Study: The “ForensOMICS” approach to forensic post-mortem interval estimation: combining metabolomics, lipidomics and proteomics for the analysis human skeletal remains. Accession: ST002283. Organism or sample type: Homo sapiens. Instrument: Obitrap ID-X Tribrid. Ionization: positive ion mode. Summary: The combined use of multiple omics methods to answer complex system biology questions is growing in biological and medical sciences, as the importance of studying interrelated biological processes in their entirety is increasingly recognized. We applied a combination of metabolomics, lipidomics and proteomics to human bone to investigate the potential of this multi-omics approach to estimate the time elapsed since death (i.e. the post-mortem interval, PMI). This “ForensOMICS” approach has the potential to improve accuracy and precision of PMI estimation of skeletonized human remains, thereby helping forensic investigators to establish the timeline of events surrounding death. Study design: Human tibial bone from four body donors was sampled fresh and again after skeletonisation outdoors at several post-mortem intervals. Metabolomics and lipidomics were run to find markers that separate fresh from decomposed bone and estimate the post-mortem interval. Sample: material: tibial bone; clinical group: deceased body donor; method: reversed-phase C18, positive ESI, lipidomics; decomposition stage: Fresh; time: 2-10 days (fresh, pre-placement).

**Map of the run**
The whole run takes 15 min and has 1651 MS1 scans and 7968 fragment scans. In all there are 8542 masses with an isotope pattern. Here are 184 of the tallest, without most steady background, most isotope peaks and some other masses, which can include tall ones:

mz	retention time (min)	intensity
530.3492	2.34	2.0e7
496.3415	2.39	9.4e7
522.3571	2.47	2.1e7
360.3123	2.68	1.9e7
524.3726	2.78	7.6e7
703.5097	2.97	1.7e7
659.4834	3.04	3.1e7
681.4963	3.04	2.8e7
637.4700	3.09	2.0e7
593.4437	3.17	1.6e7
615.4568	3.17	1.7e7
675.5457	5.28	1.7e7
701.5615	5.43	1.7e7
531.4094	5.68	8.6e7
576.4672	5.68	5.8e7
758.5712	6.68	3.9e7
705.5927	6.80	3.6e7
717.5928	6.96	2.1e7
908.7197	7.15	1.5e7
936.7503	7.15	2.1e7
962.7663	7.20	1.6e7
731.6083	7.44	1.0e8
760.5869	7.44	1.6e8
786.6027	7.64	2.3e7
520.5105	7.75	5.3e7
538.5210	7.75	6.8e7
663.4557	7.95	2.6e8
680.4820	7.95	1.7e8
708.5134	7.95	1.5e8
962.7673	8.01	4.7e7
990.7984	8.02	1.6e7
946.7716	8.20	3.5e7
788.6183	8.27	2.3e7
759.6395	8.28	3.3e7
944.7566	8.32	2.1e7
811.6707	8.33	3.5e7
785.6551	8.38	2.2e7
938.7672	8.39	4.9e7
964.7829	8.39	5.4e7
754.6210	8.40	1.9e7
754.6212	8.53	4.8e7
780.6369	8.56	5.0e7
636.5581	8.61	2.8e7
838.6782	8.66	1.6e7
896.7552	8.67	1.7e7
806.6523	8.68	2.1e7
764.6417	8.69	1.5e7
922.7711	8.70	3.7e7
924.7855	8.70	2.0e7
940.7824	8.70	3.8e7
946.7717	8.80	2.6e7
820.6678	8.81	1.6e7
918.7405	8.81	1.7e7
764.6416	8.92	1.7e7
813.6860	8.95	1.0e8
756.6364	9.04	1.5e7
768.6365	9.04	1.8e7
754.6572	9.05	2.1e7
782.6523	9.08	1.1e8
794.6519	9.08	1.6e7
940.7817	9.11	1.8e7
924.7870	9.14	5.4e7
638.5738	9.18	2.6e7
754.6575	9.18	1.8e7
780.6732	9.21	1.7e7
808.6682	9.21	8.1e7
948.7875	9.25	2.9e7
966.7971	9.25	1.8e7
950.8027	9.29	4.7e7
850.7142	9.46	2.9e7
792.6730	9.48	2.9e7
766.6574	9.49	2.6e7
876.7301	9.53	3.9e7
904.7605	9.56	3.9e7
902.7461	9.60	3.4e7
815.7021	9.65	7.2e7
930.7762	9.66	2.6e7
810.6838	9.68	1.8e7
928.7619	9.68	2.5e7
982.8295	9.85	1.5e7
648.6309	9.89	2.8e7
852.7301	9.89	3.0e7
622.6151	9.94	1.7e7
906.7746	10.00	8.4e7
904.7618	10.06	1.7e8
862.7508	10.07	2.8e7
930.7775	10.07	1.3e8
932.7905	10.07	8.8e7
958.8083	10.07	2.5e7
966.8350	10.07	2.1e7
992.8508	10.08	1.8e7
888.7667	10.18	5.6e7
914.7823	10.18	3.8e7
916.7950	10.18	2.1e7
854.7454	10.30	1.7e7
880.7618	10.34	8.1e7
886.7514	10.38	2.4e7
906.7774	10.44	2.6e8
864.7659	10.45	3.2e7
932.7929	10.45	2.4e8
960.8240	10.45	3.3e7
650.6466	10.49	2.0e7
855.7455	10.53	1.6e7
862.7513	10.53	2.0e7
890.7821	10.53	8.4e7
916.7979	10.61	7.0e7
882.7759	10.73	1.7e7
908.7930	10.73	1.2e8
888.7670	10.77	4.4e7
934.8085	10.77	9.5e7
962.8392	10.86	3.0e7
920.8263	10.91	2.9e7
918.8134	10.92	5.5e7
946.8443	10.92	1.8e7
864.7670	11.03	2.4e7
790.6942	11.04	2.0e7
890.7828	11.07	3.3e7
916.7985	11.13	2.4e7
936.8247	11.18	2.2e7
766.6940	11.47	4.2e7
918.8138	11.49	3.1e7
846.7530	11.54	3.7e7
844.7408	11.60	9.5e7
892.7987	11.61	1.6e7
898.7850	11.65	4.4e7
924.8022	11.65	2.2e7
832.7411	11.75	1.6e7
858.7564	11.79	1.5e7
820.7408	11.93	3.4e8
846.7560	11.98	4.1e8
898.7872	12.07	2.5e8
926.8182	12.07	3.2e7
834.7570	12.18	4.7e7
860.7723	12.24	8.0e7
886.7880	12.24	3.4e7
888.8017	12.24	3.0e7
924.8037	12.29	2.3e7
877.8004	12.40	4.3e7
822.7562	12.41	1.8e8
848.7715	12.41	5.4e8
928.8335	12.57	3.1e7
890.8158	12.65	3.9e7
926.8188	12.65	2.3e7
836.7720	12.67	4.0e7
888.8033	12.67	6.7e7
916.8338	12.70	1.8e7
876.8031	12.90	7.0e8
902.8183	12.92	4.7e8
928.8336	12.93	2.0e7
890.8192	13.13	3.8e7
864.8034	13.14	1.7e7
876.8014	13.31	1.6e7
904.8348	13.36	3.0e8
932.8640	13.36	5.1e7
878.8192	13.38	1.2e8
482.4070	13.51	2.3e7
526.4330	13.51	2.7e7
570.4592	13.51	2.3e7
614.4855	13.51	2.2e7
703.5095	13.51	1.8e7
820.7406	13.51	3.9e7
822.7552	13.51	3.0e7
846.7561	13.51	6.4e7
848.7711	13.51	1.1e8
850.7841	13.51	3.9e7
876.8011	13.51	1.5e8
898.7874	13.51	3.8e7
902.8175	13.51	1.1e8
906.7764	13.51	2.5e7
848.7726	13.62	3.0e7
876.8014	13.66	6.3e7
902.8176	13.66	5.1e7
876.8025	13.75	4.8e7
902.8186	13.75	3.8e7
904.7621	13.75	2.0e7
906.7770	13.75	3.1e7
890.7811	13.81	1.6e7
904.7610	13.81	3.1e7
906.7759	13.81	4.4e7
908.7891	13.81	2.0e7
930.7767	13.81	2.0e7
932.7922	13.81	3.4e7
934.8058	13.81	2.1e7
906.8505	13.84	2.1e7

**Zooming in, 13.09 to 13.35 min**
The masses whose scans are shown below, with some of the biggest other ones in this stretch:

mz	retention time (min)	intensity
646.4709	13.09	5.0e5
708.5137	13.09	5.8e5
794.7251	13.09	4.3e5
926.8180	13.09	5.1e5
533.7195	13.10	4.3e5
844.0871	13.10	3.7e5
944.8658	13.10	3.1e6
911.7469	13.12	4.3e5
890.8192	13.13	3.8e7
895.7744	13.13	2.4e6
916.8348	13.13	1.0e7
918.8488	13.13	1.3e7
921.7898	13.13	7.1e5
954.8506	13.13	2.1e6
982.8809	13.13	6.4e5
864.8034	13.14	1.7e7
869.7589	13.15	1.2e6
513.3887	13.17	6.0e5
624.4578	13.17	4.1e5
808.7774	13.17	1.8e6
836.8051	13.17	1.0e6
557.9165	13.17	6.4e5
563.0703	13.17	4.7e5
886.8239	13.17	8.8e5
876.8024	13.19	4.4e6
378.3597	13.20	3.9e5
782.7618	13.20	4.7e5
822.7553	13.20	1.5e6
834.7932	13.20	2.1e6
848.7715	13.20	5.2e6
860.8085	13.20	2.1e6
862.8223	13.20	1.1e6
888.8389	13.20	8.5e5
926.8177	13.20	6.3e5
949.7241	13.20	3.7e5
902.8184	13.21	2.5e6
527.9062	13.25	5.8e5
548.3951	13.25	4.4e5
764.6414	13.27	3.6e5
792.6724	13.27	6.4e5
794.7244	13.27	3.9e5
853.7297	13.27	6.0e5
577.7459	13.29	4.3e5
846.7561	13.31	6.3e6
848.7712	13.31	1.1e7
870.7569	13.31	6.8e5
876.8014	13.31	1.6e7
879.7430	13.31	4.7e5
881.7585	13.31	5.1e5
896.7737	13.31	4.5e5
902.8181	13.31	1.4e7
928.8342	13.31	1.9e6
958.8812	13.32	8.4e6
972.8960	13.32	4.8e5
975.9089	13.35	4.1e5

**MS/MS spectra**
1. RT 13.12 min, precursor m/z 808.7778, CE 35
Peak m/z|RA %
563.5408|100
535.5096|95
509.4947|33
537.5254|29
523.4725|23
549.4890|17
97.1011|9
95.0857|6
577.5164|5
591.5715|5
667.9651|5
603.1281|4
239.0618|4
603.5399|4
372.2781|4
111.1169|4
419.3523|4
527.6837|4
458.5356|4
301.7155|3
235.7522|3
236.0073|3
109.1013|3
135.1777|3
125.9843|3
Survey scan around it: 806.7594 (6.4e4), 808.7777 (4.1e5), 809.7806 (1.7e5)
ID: C51H102NO5+; most likely C51H98O5 as [M+NH4]+. No structure assigned. (p = 0.96). Likely class: Glycerolipids.
Peak assignments: m/z 95.0857 C7H11+ | m/z 97.1011 C7H13+ | m/z 509.4947 C33H65O3+ | m/z 523.4725 C33H63O4+ | m/z 535.5096 C35H67O3+ | m/z 537.5254 C35H69O3+ | m/z 563.5408 C37H71O3+ | m/z 591.5715 C39H75O3+

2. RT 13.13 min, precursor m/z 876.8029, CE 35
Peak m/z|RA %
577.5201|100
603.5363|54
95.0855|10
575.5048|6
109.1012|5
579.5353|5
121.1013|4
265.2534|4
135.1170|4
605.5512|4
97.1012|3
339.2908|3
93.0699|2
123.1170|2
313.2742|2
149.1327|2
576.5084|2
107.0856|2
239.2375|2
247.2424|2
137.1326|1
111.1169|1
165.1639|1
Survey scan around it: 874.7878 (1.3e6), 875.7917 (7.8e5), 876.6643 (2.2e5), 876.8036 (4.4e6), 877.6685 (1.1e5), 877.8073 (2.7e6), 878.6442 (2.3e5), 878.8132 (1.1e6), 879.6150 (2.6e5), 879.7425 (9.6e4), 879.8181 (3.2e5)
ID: Level 3: TG 52:2 | C55H102O6 | [M+NH4]+. Only the total of carbons and double bonds is known.
Peak assignments: m/z 95.0855 C7H11+ | m/z 109.1012 C8H13+ | m/z 265.2534 C18H33O+ | m/z 575.5048 C37H67O4+ | m/z 577.5201 C37H69O4+ | m/z 579.5353 C37H71O4+ | m/z 603.5363 C39H71O4+ | m/z 605.5512 C39H73O4+

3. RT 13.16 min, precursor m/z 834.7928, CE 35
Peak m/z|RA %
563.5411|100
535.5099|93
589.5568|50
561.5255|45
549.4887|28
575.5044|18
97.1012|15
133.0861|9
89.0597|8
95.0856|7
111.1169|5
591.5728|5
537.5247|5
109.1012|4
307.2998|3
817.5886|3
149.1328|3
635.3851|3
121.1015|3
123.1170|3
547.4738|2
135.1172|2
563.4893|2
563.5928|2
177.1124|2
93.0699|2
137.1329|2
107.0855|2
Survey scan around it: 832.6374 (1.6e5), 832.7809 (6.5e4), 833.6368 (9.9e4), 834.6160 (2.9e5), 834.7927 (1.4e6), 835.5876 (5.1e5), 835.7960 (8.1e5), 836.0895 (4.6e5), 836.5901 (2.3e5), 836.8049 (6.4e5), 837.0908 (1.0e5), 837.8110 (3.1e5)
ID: Ion formula probably C53H104NO5+.
Peak assignments: m/z 95.0856 C7H11+ | m/z 97.1012 C7H13+ | m/z 109.1012 C8H13+ | m/z 111.1169 C8H15+ | m/z 535.5099 C35H67O3+ | m/z 537.5247 C35H69O3+ | m/z 549.4887 C35H65O4+ | m/z 561.5255 C37H69O3+ | m/z 563.5411 C37H71O3+ | m/z 589.5568 C39H73O3+ | m/z 591.5728 C39H75O3+

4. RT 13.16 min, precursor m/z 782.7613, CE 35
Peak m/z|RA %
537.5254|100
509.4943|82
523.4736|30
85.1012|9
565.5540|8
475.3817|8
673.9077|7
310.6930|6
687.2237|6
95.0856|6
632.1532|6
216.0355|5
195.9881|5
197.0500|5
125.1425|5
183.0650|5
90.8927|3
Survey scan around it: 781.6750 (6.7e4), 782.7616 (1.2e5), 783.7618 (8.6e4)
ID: C49H100NO5+; most likely C49H96O5 as [M+NH4]+. No structure assigned. (p = 0.95). Likely class: Glycerolipids.
Peak assignments: m/z 85.1012 C6H13+ | m/z 95.0856 C7H11+ | m/z 509.4943 C33H65O3+ | m/z 537.5254 C35H69O3+ | m/z 565.5540 C37H73O3+

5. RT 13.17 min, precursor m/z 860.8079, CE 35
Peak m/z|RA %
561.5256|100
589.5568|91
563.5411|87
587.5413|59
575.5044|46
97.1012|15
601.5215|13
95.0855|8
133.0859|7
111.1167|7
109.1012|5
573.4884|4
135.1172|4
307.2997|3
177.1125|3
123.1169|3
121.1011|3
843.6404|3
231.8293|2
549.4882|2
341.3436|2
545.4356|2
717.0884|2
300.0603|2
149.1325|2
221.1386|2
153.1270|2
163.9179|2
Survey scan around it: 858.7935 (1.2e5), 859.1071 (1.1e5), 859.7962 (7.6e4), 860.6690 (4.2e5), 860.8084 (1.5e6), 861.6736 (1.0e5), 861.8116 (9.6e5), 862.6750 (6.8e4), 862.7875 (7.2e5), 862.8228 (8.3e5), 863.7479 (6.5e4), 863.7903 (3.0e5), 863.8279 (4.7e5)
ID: Ion formula probably C55H106NO5+.
Peak assignments: m/z 95.0855 C7H11+ | m/z 97.1012 C7H13+ | m/z 109.1012 C8H13+ | m/z 111.1167 C8H15+ | m/z 561.5256 C37H69O3+ | m/z 563.5411 C37H71O3+ | m/z 575.5044 C37H67O4+ | m/z 587.5413 C39H71O3+ | m/z 589.5568 C39H73O3+

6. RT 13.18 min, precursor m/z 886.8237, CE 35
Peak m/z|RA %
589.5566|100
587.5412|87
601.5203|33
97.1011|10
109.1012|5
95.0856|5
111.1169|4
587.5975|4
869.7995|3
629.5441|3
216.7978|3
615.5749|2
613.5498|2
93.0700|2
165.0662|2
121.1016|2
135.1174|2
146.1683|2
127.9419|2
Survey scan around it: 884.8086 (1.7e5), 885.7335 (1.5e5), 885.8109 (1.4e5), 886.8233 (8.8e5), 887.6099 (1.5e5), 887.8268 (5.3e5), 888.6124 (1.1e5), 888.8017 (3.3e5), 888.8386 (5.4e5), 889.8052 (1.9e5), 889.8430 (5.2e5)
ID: Ion formula probably C57H108NO5+.
Peak assignments: m/z 95.0856 C7H11+ | m/z 97.1011 C7H13+ | m/z 109.1012 C8H13+ | m/z 587.5412 C39H71O3+ | m/z 589.5566 C39H73O3+ | m/z 601.5203 C39H69O4+

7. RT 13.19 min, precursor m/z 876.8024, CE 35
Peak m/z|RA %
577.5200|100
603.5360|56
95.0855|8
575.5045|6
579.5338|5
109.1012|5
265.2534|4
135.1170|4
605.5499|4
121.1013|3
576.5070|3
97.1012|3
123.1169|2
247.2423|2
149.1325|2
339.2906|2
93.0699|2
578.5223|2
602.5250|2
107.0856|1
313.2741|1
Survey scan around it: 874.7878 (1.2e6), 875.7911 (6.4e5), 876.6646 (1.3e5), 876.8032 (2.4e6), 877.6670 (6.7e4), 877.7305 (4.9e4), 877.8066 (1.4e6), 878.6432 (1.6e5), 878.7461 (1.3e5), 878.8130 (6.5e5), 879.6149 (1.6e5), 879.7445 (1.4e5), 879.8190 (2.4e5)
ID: [M+NH4]+ of TG 52:2, C55H102O6 (rule-based lipid annotation).
Peak assignments: m/z 95.0855 C7H11+ | m/z 109.1012 C8H13+ | m/z 265.2534 C18H33O+ | m/z 575.5045 C37H67O4+ | m/z 577.5200 C37H69O4+ | m/z 579.5338 C37H71O4+ | m/z 603.5360 C39H71O4+

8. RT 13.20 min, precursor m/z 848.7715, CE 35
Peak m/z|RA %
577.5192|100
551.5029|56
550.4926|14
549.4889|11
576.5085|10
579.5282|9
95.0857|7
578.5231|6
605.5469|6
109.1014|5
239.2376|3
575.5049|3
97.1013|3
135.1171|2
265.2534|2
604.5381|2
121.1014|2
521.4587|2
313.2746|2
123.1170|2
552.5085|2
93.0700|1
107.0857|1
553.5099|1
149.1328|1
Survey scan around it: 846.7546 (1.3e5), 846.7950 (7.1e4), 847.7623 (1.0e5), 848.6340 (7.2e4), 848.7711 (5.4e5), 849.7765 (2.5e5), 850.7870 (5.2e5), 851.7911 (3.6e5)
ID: Lipid: TG 50:2 (C53H98O6, [M+NH4]+).
Peak assignments: m/z 95.0857 C7H11+ | m/z 109.1014 C8H13+ | m/z 549.4889 C35H65O4+ | m/z 551.5029 C35H67O4+ | m/z 577.5192 C37H69O4+

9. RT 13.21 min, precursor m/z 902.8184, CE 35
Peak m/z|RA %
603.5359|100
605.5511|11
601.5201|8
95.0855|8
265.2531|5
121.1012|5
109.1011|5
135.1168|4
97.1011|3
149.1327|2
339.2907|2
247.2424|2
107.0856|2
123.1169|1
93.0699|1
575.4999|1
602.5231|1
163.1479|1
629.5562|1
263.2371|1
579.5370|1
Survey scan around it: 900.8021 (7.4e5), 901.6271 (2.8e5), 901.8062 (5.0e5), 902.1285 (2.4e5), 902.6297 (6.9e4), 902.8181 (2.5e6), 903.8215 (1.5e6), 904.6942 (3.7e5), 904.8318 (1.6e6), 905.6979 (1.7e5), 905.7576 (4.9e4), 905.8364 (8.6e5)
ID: Lipid: TG 54:3 (C57H104O6, [M+NH4]+).
Peak assignments: m/z 95.0855 C7H11+ | m/z 109.1011 C8H13+ | m/z 265.2531 C18H33O+ | m/z 601.5201 C39H69O4+ | m/z 603.5359 C39H71O4+ | m/z 605.5511 C39H73O4+

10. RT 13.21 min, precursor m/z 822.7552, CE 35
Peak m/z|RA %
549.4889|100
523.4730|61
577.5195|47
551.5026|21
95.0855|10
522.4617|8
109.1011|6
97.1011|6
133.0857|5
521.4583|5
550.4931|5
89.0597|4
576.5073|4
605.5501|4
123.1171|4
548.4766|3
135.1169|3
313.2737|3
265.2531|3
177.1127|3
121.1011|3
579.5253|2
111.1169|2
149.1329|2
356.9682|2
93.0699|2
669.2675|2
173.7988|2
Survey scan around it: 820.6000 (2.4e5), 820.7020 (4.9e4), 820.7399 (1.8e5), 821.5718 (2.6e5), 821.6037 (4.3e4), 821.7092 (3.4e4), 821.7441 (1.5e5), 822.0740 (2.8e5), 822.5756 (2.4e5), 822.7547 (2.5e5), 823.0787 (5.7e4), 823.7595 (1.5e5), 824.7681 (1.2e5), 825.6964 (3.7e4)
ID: C51H100NO6+; most likely C51H96O6 as [M+NH4]+. No structure assigned. (p = 0.96). Likely class: Glycerolipids.
Peak assignments: m/z 95.0855 C7H11+ | m/z 97.1011 C7H13+ | m/z 109.1011 C8H13+ | m/z 521.4583 C33H61O4+ | m/z 523.4730 C33H63O4+ | m/z 549.4889 C35H65O4+ | m/z 551.5026 C35H67O4+ | m/z 577.5195 C37H69O4+

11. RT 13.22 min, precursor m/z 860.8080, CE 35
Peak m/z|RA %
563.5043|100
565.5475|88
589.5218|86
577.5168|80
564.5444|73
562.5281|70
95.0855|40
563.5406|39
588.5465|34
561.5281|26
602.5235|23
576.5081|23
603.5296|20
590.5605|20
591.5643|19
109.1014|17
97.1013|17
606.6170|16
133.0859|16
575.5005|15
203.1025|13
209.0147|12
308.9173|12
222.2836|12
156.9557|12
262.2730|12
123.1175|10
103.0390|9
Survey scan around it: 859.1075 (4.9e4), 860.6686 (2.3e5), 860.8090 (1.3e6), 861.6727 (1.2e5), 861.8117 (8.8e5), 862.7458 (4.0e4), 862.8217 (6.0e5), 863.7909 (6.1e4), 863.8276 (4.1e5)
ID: C55H106NO5+; most likely C55H102O5 as [M+NH4]+. No structure assigned.

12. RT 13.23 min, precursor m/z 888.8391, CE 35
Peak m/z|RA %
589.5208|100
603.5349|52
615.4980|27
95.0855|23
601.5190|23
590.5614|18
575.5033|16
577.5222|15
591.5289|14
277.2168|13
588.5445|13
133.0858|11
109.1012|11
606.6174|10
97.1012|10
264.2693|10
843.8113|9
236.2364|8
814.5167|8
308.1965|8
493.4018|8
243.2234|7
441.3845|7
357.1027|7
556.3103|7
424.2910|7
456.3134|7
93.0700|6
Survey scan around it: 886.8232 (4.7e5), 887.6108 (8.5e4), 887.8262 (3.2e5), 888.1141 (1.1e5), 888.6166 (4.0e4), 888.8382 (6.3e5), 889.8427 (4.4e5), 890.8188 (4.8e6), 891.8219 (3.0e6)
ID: Ion formula probably C57H110NO5+.
Peak assignments: m/z 93.0700 C7H9+ | m/z 95.0855 C7H11+ | m/z 97.1012 C7H13+ | m/z 109.1012 C8H13+ | m/z 264.2693 C18H34N+ | m/z 277.2168 C18H29O2+ | m/z 575.5033 C37H67O4+ | m/z 589.5208 C38H69O4+ | m/z 603.5349 C39H71O4+ | m/z 606.6174 C40H80NO2+

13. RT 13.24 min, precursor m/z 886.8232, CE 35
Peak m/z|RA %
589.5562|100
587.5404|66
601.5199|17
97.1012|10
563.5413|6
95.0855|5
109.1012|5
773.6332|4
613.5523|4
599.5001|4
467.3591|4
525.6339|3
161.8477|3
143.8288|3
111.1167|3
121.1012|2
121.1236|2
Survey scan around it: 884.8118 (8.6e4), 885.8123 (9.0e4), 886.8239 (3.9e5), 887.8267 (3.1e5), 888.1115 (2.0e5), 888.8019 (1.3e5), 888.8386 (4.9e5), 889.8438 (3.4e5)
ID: Ion formula probably C57H108NO5+.
Peak assignments: m/z 95.0855 C7H11+ | m/z 97.1012 C7H13+ | m/z 109.1012 C8H13+ | m/z 563.5413 C37H71O3+ | m/z 587.5404 C39H71O3+ | m/z 589.5562 C39H73O3+ | m/z 601.5199 C39H69O4+

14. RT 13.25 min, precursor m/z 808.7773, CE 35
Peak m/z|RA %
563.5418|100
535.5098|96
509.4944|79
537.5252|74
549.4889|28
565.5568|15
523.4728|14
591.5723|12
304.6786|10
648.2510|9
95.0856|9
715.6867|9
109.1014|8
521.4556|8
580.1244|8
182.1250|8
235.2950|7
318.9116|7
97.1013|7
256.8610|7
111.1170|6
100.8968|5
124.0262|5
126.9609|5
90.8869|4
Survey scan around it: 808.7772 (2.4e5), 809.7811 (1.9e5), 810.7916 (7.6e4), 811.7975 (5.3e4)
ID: C51H102NO5+; most likely C51H98O5 as [M+NH4]+. No structure assigned. (p = 0.96). Likely class: Glycerolipids.
Peak assignments: m/z 95.0856 C7H11+ | m/z 97.1013 C7H13+ | m/z 109.1014 C8H13+ | m/z 111.1170 C8H15+ | m/z 509.4944 C33H65O3+ | m/z 523.4728 C33H63O4+ | m/z 535.5098 C35H67O3+ | m/z 537.5252 C35H69O3+ | m/z 563.5418 C37H71O3+ | m/z 565.5568 C37H73O3+ | m/z 591.5723 C39H75O3+

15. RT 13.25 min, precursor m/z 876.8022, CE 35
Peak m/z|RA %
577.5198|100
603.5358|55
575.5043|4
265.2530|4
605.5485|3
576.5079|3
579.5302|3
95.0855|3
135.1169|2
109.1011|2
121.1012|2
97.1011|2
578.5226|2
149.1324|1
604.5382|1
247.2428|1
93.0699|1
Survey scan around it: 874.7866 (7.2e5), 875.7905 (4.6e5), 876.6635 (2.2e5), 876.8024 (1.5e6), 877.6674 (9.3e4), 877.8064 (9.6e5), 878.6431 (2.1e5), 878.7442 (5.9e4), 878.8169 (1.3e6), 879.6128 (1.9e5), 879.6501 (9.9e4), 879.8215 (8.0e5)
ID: triacylglycerol; TG 52:2; C55H102O6; [M+NH4]+.
Peak assignments: m/z 265.2530 C18H33O+ | m/z 575.5043 C37H67O4+ | m/z 577.5198 C37H69O4+ | m/z 603.5358 C39H71O4+

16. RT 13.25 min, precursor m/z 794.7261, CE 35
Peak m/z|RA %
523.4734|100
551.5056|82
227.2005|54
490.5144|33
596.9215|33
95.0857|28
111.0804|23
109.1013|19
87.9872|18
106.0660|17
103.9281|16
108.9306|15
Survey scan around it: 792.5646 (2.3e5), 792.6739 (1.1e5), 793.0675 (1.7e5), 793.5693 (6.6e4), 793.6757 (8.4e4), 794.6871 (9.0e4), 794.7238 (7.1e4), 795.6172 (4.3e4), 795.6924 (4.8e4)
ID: C49H96NO6+; most likely C49H92O6 as [M+NH4]+. No structure assigned. (p = 1.00). Likely class: Glycerolipids.
Peak assignments: m/z 95.0857 C7H11+ | m/z 109.1013 C8H13+ | m/z 111.0804 C7H11O+ | m/z 227.2005 C14H27O2+ | m/z 523.4734 C33H63O4+ | m/z 551.5056 C35H67O4+

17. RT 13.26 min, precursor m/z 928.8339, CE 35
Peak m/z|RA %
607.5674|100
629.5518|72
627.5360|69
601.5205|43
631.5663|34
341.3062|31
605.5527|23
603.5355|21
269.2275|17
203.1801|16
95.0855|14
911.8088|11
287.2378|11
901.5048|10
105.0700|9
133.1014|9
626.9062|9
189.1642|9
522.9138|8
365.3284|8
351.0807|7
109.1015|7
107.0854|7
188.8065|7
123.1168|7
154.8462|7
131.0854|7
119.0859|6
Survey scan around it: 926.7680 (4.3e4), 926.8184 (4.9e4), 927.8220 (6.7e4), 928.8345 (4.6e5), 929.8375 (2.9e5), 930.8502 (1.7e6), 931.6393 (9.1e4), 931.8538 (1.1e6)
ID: C59H110NO6+; most likely C59H106O6 as [M+NH4]+. No structure assigned. (p = 0.96). Likely class: Glycerolipids.
Peak assignments: m/z 95.0855 C7H11+ | m/z 105.0700 C8H9+ | m/z 107.0854 C8H11+ | m/z 109.1015 C8H13+ | m/z 119.0859 C9H11+ | m/z 123.1168 C9H15+ | m/z 131.0854 C10H11+ | m/z 133.1014 C10H13+ | m/z 189.1642 C14H21+ | m/z 203.1801 C15H23+ | m/z 269.2275 C20H29+ | m/z 287.2378 C20H31O+ | m/z 341.3062 C21H41O3+ | m/z 601.5205 C39H69O4+ | m/z 603.5355 C39H71O4+ | m/z 605.5527 C39H73O4+ | m/z 607.5674 C39H75O4+ | m/z 627.5360 C41H71O4+ | m/z 629.5518 C41H73O4+ | m/z 631.5663 C41H75O4+ | m/z 911.8088 C59H107O6+ (NH3 lost)

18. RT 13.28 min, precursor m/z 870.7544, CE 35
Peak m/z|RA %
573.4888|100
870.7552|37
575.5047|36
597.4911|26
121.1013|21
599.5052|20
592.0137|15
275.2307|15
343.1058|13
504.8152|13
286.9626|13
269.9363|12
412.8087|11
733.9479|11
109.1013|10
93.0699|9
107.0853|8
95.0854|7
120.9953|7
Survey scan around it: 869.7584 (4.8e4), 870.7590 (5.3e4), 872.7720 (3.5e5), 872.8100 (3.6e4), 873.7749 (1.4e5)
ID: Ion formula probably C55H100NO6+.
Peak assignments: m/z 93.0699 C7H9+ | m/z 95.0854 C7H11+ | m/z 107.0853 C8H11+ | m/z 109.1013 C8H13+ | m/z 573.4888 C37H65O4+ | m/z 575.5047 C37H67O4+ | m/z 599.5052 C39H67O4+ | m/z 870.7552 C55H100NO6+ (precursor)

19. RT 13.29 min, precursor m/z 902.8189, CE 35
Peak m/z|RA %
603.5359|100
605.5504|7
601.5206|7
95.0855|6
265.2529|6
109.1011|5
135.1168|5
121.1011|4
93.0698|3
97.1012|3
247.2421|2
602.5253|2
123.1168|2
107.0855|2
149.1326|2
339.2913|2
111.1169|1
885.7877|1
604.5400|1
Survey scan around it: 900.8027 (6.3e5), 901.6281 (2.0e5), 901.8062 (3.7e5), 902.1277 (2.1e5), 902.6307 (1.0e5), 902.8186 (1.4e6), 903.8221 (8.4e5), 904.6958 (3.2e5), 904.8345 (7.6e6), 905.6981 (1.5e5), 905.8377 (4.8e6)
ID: triacylglycerol; TG 54:3; C57H104O6; [M+NH4]+.
Peak assignments: m/z 95.0855 C7H11+ | m/z 109.1011 C8H13+ | m/z 265.2529 C18H33O+ | m/z 601.5206 C39H69O4+ | m/z 603.5359 C39H71O4+ | m/z 605.5504 C39H73O4+

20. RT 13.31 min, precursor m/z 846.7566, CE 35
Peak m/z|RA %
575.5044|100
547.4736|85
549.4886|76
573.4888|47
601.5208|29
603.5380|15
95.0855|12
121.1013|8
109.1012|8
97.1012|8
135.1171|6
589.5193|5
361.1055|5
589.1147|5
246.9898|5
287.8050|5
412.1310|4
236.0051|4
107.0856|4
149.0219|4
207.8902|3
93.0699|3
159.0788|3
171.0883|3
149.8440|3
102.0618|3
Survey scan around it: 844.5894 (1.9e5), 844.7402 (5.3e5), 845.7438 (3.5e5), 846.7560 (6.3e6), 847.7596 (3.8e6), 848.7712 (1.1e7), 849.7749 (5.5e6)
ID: triacylglycerol; TG 50:3; C53H96O6; [M+NH4]+.
Peak assignments: m/z 95.0855 C7H11+ | m/z 97.1012 C7H13+ | m/z 107.0856 C8H11+ | m/z 109.1012 C8H13+ | m/z 547.4736 C35H63O4+ | m/z 549.4886 C35H65O4+ | m/z 573.4888 C37H65O4+ | m/z 575.5044 C37H67O4+ | m/z 589.5193 C38H69O4+ | m/z 601.5208 C39H69O4+

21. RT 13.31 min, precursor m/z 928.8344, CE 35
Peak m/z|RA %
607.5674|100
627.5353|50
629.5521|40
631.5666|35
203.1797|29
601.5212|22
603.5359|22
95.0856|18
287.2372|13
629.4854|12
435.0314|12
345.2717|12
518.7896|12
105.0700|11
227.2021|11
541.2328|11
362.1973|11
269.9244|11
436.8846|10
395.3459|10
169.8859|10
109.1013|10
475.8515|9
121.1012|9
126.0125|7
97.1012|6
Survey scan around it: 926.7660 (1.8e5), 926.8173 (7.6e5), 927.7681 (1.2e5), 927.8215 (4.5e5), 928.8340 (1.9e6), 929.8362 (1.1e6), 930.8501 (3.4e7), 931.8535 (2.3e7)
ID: Lipid: TG 56:4 (C59H106O6, [M+NH4]+).
Peak assignments: m/z 95.0856 C7H11+ | m/z 97.1012 C7H13+ | m/z 105.0700 C8H9+ | m/z 109.1013 C8H13+ | m/z 203.1797 C15H23+ | m/z 287.2372 C20H31O+ | m/z 362.1973 C20H28NO5+ | m/z 601.5212 C39H69O4+ | m/z 603.5359 C39H71O4+ | m/z 607.5674 C39H75O4+ | m/z 627.5353 C41H71O4+ | m/z 629.5521 C41H73O4+ | m/z 631.5666 C41H75O4+

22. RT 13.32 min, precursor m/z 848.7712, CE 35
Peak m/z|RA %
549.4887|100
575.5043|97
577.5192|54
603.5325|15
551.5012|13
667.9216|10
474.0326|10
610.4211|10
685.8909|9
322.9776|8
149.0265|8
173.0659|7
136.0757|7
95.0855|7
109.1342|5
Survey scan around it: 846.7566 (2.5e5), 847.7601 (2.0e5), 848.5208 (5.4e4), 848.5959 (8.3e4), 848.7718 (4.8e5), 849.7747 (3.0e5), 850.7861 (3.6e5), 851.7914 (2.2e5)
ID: Level 3: TG 50:2 | C53H98O6 | [M+NH4]+.
Peak assignments: m/z 95.0855 C7H11+ | m/z 136.0757 C8H10NO+ | m/z 549.4887 C35H65O4+ | m/z 575.5043 C37H67O4+ | m/z 577.5192 C37H69O4+

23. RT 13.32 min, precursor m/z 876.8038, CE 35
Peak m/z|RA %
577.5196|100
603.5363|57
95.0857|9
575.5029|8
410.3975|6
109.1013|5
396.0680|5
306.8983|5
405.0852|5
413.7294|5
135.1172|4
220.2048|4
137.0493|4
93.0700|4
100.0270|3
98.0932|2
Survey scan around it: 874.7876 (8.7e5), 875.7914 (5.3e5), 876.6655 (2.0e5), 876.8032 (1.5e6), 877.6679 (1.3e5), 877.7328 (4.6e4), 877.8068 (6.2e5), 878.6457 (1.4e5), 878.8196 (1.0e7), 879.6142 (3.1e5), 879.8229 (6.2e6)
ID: Level 3: TG 52:2 | C55H102O6 | [M+NH4]+.
Peak assignments: m/z 95.0857 C7H11+ | m/z 109.1013 C8H13+ | m/z 575.5029 C37H67O4+ | m/z 577.5196 C37H69O4+ | m/z 603.5363 C39H71O4+

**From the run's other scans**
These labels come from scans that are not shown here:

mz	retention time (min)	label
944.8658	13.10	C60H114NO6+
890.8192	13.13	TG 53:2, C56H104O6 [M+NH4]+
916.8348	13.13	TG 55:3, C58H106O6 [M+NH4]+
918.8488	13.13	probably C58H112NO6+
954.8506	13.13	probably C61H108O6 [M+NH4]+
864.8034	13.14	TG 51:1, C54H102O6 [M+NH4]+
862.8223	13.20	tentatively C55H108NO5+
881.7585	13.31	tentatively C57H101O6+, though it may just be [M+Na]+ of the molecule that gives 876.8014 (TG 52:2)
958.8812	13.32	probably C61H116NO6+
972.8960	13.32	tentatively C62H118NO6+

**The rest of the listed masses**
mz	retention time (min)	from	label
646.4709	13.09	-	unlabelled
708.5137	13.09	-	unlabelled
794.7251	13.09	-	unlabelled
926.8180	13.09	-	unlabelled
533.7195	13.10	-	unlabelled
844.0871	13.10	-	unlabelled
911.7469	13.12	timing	probably [M+K]+ of the molecule that gives 890.8192 (TG 53:2)
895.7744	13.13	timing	probably [M+Na]+ of the molecule that gives 890.8192 (TG 53:2)
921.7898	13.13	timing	probably [M+Na]+ of the molecule that gives 916.8348 (TG 55:3)
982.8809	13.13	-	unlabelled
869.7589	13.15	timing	probably [M+Na]+ of the molecule that gives 864.8034 (TG 51:1)
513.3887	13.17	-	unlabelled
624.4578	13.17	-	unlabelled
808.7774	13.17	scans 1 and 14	probably C51H98O5 [M+NH4]+
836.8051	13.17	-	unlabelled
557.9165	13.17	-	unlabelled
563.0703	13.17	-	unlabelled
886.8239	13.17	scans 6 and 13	tentatively C57H108NO5+
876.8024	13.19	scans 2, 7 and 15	TG 52:2, C55H102O6 [M+NH4]+
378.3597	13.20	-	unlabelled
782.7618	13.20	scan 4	probably C49H96O5 [M+NH4]+
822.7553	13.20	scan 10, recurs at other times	probably C51H96O6 [M+NH4]+ (perhaps background, or a peak's tail)
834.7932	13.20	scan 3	tentatively C53H104NO5+
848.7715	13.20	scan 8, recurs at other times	TG 50:2, C53H98O6 [M+NH4]+ (perhaps background, or a peak's tail)
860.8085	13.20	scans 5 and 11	probably C55H102O5 [M+NH4]+
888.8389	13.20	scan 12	tentatively C57H110NO5+
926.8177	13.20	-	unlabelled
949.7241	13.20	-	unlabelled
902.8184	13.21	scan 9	TG 54:3, C57H104O6 [M+NH4]+
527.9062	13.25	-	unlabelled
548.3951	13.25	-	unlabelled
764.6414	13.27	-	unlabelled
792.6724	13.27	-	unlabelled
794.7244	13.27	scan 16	probably C49H92O6 [M+NH4]+
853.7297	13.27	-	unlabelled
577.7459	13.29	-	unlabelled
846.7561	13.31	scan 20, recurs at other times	TG 50:3, C53H96O6 [M+NH4]+ (perhaps background, or a peak's tail)
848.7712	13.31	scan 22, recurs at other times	TG 50:2, C53H98O6 [M+NH4]+ (perhaps background, or a peak's tail)
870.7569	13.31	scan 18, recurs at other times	tentatively C55H100NO6+ (perhaps background, or a peak's tail)
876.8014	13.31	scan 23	TG 52:2, C55H102O6 [M+NH4]+
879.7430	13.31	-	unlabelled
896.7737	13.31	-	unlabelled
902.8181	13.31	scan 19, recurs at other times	TG 54:3, C57H104O6 [M+NH4]+ (perhaps background, or a peak's tail)
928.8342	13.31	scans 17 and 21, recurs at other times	TG 56:4, C59H106O6 [M+NH4]+ (perhaps background, or a peak's tail)
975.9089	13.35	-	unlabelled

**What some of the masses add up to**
- At 13.13 min, 3 masses probably come from one molecule, TG 53:2 (C56H104O6): 890.8192 [M+NH4]+, 895.7744 [M+Na]+ and 911.7469 [M+K]+.
- At 13.13 min, 2 masses probably come from one molecule, TG 55:3 (C58H106O6): 916.8348 [M+NH4]+ and 921.7898 [M+Na]+.
- At 13.14 min, 2 masses probably come from one molecule, TG 51:1 (C54H102O6): 864.8034 [M+NH4]+ and 869.7589 [M+Na]+.